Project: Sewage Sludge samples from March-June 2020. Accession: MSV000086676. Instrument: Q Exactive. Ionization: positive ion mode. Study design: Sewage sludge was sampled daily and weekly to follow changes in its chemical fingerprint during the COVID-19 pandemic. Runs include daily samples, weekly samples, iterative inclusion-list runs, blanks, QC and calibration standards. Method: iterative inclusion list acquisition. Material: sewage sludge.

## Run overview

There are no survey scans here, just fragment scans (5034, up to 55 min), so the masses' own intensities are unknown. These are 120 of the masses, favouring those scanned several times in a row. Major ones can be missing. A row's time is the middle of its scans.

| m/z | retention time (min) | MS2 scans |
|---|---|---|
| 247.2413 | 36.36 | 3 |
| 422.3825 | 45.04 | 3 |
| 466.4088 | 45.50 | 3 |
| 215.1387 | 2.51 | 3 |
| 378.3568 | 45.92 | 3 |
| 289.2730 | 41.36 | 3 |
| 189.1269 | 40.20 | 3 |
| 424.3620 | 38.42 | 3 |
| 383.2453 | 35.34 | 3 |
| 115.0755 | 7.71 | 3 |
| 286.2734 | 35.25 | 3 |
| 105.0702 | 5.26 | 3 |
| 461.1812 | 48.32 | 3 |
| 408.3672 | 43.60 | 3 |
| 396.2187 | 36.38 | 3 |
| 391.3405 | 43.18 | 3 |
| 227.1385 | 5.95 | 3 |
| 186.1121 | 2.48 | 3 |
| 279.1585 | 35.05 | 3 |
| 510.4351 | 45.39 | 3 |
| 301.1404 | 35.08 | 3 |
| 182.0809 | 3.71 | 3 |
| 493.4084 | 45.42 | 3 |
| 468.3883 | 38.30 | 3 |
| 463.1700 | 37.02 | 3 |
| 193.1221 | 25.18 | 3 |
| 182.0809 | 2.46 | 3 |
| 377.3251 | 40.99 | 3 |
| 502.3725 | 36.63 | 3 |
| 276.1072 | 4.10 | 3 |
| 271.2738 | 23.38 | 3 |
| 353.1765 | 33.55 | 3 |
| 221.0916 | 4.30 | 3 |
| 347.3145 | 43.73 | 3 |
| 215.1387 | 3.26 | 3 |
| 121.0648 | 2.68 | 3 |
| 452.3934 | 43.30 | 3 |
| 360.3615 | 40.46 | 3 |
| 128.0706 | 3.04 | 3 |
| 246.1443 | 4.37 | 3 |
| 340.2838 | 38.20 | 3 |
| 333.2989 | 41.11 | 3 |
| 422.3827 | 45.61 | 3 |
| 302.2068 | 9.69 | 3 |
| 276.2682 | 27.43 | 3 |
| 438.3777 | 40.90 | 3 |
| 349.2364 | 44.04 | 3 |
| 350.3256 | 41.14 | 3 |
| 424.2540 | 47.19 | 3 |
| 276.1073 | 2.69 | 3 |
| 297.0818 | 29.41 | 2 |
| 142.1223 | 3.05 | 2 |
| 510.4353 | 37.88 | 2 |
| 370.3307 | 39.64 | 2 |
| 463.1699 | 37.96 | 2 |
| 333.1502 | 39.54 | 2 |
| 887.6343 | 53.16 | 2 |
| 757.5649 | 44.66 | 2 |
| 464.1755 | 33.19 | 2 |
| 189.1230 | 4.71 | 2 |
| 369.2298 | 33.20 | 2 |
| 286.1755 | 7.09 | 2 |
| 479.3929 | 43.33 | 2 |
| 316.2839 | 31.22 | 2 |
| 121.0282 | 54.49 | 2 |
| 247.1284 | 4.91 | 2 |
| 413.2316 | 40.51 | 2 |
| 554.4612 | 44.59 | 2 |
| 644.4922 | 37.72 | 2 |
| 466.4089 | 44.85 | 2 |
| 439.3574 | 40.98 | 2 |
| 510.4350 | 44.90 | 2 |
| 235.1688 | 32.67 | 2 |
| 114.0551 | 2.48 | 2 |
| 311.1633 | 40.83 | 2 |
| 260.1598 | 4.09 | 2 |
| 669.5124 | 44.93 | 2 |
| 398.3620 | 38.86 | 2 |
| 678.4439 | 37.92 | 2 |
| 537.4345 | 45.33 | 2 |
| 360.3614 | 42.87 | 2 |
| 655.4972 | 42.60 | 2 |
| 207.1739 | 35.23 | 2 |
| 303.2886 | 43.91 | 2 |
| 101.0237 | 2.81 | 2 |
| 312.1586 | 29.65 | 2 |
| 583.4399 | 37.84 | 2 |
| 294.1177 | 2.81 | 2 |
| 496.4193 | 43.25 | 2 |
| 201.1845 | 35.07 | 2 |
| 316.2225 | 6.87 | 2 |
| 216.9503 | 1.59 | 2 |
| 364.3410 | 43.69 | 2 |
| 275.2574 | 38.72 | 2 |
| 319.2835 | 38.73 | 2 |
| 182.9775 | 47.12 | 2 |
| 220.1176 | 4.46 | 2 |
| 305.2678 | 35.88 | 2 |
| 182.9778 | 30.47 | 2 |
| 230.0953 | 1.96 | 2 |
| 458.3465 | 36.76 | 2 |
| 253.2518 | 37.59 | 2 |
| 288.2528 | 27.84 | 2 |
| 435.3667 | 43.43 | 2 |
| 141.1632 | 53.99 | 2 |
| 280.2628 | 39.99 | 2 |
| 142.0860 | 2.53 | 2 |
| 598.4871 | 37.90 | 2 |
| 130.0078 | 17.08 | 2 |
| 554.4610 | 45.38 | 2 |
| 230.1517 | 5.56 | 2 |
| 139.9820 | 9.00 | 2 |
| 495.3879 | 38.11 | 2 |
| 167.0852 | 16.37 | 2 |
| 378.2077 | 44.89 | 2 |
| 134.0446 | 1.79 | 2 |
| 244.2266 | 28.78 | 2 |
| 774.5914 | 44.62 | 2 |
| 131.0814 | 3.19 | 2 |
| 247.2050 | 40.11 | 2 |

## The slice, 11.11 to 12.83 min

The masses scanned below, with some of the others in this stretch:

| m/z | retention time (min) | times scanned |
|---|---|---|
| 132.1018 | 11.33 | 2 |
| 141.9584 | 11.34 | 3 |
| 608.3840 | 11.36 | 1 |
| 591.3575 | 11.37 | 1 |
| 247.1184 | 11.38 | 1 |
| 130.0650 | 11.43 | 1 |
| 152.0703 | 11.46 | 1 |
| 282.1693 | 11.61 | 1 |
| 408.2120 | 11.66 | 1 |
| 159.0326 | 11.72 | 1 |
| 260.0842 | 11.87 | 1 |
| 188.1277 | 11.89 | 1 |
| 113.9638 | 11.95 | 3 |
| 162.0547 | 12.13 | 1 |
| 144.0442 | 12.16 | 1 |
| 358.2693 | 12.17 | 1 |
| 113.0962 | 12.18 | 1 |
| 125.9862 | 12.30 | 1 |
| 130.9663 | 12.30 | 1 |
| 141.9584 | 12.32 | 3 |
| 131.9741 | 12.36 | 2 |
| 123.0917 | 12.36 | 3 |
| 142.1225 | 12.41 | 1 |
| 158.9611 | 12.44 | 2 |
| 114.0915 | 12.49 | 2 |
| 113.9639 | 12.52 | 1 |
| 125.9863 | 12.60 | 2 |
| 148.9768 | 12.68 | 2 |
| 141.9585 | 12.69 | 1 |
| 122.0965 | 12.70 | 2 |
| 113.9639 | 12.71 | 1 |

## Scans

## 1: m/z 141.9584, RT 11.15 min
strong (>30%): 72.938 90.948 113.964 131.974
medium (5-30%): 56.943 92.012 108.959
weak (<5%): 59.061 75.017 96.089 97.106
Reads as inorganic or metal-containing ion. Confidence 0.80.

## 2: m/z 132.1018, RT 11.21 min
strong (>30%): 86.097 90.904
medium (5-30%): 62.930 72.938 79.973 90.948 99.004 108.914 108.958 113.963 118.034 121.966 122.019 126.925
[M+H]+ of C6H13NO2; a weak lead is Leucine, CC(C)CC(N)C(=O)O or something close to it. Some main peaks are unassigned, so the spectrum may be mixed.

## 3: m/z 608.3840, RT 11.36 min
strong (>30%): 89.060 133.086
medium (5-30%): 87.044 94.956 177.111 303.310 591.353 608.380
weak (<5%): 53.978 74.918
C26H54O14, seen as [M+NH4]+; assigned to HO-PEG13-OH, OCCOCCOCCOCCOCCOCCOCCOCCOCCOCCOCCOCCOCCO. Confidence 0.94.
Peak formulas, by exact mass: 87.044 C4H7O2+ | 89.060 C4H9O2+ from *CCOCCO | 133.086 C6H13O3+ from *CCOCCOCCO | 608.380 precursor
Chance of each structure for C26H54O14 [M+NH4]+: HO-PEG13-OH, OCCOCCOCCOCCOCCOCCOCCOCCOCCOCCOCCOCCOCCO (94%) | something else (6%)

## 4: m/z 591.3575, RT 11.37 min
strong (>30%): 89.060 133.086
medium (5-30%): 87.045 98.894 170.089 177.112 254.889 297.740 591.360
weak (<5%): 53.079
Appears at about the same time as scan 3, and the two masses fit one molecule, C26H54O14, as [M+NH4]+ there and [M+H]+ here. C26H54O14, seen as [M+H]+; assigned to HO-PEG13-OH, OCCOCCOCCOCCOCCOCCOCCOCCOCCOCCOCCOCCOCCO. Confidence 0.95. Likely class: Organooxygen compounds.
Peak formulas, by exact mass: 87.045 C4H7O2+ | 89.060 C4H9O2+ from *CCOCCO | 133.086 C6H13O3+ from *CCOCCOCCO | 177.112 C8H17O4+ from *CCOCCOCCOCCO | 591.360 precursor
Chance of each structure for C26H54O14 [M+H]+: HO-PEG13-OH, OCCOCCOCCOCCOCCOCCOCCOCCOCCOCCOCCOCCOCCO (95%) | something else (5%)

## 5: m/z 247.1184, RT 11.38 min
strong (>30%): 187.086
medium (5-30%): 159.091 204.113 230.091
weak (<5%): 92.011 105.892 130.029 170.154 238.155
Ion C12H15N4O2+, likely [M+H]+ of C12H14N4O2; structure open. Confidence 0.98.
Peak formulas, by exact mass: 159.091 C10H11N2+ (loss of C2H4N2O2) | 187.086 C11H11N2O+ (loss of CH4N2O) | 204.113 C11H14N3O+ (loss of HNCO)

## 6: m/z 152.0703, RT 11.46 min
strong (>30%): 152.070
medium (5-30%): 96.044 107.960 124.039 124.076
Ion C8H10NO2+, likely [M+H]+ of C8H9NO2; structure open. Confidence 0.98.
Peak formulas, by exact mass: 96.044 C5H6NO+ (loss of C3H4O) | 124.039 C6H6NO2+ (loss of C2H4) | 124.076 C7H10NO+ (loss of CO) | 152.070 precursor

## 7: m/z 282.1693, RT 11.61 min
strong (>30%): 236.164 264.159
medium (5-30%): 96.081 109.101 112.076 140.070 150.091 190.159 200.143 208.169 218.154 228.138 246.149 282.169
Ion C15H24NO4+, likely [M+H]+ of C15H23NO4; structure open.

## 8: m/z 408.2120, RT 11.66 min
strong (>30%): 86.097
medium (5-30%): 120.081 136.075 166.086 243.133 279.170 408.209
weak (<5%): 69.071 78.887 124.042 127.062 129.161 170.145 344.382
Ion C20H30N3O6+, likely [M+H]+ of C20H29N3O6; structure open. Confidence 0.98.
Peak formulas, by exact mass: 86.097 C5H12N+ | 120.081 C8H10N+ | 136.075 C8H10NO+ | 166.086 C9H12NO2+ | 243.133 C11H19N2O4+ (loss of C9H11NO2) | 279.170 C15H23N2O3+ (loss of C5H7NO3) | 408.209 precursor
Chance of each structure for C20H29N3O6 [M+H]+: CC(C)CC(NC(=O)CCC(N)C(=O)O)C(=O)NC(Cc1ccccc1)C(=O)O (in silico) (20%) | CCC(C)C(NC(=O)CCC(N)C(=O)O)C(=O)NC(Cc1ccccc1)C(=O)O (12%) | something else (68%)

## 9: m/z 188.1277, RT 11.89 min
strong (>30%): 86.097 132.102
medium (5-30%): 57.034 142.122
Ion C9H18NO3+, likely [M+H]+ of C9H17NO3; structure open. Confidence 0.98. Likely class: Carboxylic acids and derivatives.
Peak formulas, by exact mass: 57.034 C3H5O+ (loss of C6H13NO2) | 86.097 C5H12N+ (loss of C4H6O3) | 132.102 C6H14NO2+ (loss of C3H4O) | 142.122 C8H16NO+ (loss of CH2O2)
Chance of each structure for C9H17NO3 [M+H]+: 4-methyl-2-(propanoylamino)pentanoic acid, CCC(=O)NC(CC(C)C)C(=O)O (22%) | something else (78%)

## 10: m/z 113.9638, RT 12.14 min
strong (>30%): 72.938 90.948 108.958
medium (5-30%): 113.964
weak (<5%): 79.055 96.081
Likely iron adduct ion: FeC2H4NO+. Confidence 0.97.

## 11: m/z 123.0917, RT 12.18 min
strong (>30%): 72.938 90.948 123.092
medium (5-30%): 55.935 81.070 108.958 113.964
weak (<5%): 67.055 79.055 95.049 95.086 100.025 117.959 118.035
Tentative composition C7H11N2+. The call may need more than this one scan. Some main peaks are unassigned, so the spectrum may be mixed.

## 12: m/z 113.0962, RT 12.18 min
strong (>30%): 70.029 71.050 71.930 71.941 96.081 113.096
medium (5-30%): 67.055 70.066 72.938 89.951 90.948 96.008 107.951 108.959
Mass differences fit C3H6 to 71.050, C2H6O to 67.055.

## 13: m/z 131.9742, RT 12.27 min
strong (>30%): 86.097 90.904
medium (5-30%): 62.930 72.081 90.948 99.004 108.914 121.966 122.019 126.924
Reads as inorganic or metal-containing ion. This scan alone may not settle the call. Confidence 0.69.

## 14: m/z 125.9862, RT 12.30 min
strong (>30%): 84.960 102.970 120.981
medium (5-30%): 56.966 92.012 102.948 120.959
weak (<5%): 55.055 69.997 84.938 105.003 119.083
Reads as inorganic or metal-containing ion. Confidence 0.80.

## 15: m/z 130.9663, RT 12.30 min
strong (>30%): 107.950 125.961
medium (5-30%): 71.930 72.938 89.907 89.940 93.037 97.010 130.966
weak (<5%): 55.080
Reads as inorganic or metal-containing ion. Confidence 0.80.

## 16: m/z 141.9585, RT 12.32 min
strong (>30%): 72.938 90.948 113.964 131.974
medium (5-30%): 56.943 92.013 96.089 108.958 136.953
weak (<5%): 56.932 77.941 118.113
Reads as inorganic or metal-containing ion. Confidence 0.80.

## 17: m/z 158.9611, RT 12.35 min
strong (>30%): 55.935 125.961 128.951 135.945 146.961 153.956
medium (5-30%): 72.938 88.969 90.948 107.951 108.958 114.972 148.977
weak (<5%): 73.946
Reads as inorganic or metal-containing ion. Confidence 0.80.

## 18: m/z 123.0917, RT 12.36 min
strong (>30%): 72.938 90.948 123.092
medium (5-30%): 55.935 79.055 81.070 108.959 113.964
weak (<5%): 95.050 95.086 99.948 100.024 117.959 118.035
Tentative composition C7H11N2+. The call may need more than this one scan. Some main peaks are unassigned, so the spectrum may be mixed.

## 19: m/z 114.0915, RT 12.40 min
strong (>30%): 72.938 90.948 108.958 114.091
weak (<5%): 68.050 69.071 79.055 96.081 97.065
Tentative composition C6H12NO+. Some main peaks are unassigned, so the spectrum may be mixed.

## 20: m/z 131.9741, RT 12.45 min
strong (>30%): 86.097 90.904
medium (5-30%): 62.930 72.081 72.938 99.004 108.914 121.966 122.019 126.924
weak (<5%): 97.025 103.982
Unknown.

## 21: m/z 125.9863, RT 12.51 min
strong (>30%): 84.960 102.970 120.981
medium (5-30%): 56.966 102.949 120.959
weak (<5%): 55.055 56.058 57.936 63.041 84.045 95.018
Reads as inorganic or metal-containing ion. Confidence 0.80.

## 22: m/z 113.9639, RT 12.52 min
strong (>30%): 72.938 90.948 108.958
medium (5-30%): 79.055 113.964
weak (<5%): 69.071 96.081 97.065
Likely iron adduct ion: FeC2H4NO+. Confidence 0.97.

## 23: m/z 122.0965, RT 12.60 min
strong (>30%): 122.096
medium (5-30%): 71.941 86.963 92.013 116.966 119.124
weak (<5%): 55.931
Tentative composition C8H12N+. This scan alone may not settle the call.

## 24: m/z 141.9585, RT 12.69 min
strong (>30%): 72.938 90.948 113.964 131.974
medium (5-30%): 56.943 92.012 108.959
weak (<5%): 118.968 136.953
Reads as inorganic or metal-containing ion. Confidence 0.80.

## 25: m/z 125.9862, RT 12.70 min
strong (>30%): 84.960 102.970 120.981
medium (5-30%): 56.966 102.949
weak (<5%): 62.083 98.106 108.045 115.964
Likely calcium adduct ion: CaC3H4NO2+. Confidence 0.65.

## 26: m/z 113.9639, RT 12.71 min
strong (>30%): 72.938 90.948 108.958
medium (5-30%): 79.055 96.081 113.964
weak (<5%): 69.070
Likely iron adduct ion: FeC2H4NO+. Confidence 0.97.

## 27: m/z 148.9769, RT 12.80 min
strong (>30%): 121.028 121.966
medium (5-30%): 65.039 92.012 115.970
Mass differences fit HCN to 121.966.

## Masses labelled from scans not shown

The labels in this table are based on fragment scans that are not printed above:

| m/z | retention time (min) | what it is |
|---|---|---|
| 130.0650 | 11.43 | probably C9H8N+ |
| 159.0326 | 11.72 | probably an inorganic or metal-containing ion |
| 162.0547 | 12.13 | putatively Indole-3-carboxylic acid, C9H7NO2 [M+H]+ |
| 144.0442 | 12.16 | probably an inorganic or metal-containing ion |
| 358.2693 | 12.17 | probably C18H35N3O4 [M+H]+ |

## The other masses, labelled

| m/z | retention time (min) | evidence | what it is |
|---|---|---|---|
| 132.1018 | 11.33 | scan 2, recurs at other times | tentatively Leucine or an isomer, C6H13NO2 [M+H]+ (the spectrum may be mixed) (perhaps background, or a peak's tail) |
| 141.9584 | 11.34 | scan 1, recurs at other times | probably an inorganic or metal-containing ion (perhaps background, or a peak's tail) |
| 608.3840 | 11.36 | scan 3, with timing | probably [M+NH4]+ of the molecule that gives 591.3575 (HO-PEG13-OH), usually a lab contaminant |
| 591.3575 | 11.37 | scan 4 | HO-PEG13-OH, C26H54O14 [M+H]+, usually a lab contaminant |
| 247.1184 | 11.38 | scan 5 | probably C12H14N4O2 [M+H]+ |
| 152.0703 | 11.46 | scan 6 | probably C8H9NO2 [M+H]+ |
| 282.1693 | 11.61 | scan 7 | probably C15H23NO4 [M+H]+ |
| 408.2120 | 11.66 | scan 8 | probably C20H29N3O6 [M+H]+ |
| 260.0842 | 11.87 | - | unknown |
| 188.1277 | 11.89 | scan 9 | probably C9H17NO3 [M+H]+ |
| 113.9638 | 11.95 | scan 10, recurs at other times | probably an iron adduct ion (perhaps background, or a peak's tail) |
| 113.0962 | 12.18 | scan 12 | unknown |
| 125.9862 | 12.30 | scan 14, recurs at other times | probably an inorganic or metal-containing ion (perhaps background, or a peak's tail) |
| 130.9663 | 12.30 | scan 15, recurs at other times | probably an inorganic or metal-containing ion (perhaps background, or a peak's tail) |
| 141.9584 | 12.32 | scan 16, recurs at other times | probably an inorganic or metal-containing ion (perhaps background, or a peak's tail) |
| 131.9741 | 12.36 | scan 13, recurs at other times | probably an inorganic or metal-containing ion (perhaps background, or a peak's tail) |
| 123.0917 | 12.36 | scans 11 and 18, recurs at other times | tentatively C7H11N2+ (the spectrum may be mixed) (perhaps background, or a peak's tail) |
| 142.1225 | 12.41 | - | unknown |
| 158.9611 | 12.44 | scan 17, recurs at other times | probably an inorganic or metal-containing ion (perhaps background, or a peak's tail) |
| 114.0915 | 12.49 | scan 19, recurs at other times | tentatively C6H12NO+ (the spectrum may be mixed) (perhaps background, or a peak's tail) |
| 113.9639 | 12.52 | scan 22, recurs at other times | probably an iron adduct ion (perhaps background, or a peak's tail) |
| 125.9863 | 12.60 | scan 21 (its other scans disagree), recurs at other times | probably an inorganic or metal-containing ion (perhaps background, or a peak's tail) |
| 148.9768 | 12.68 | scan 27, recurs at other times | unknown (perhaps background, or a peak's tail) |
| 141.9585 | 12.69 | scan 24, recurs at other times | probably an inorganic or metal-containing ion (perhaps background, or a peak's tail) |
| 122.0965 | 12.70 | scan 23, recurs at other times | tentatively C8H12N+ (perhaps background, or a peak's tail) |
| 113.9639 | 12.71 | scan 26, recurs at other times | probably an iron adduct ion (perhaps background, or a peak's tail) |

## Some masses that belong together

- At 11.37 min, 2 masses probably come from one molecule, HO-PEG13-OH (C26H54O14), usually a lab contaminant: 591.3575 [M+H]+ and 608.3840 [M+NH4]+.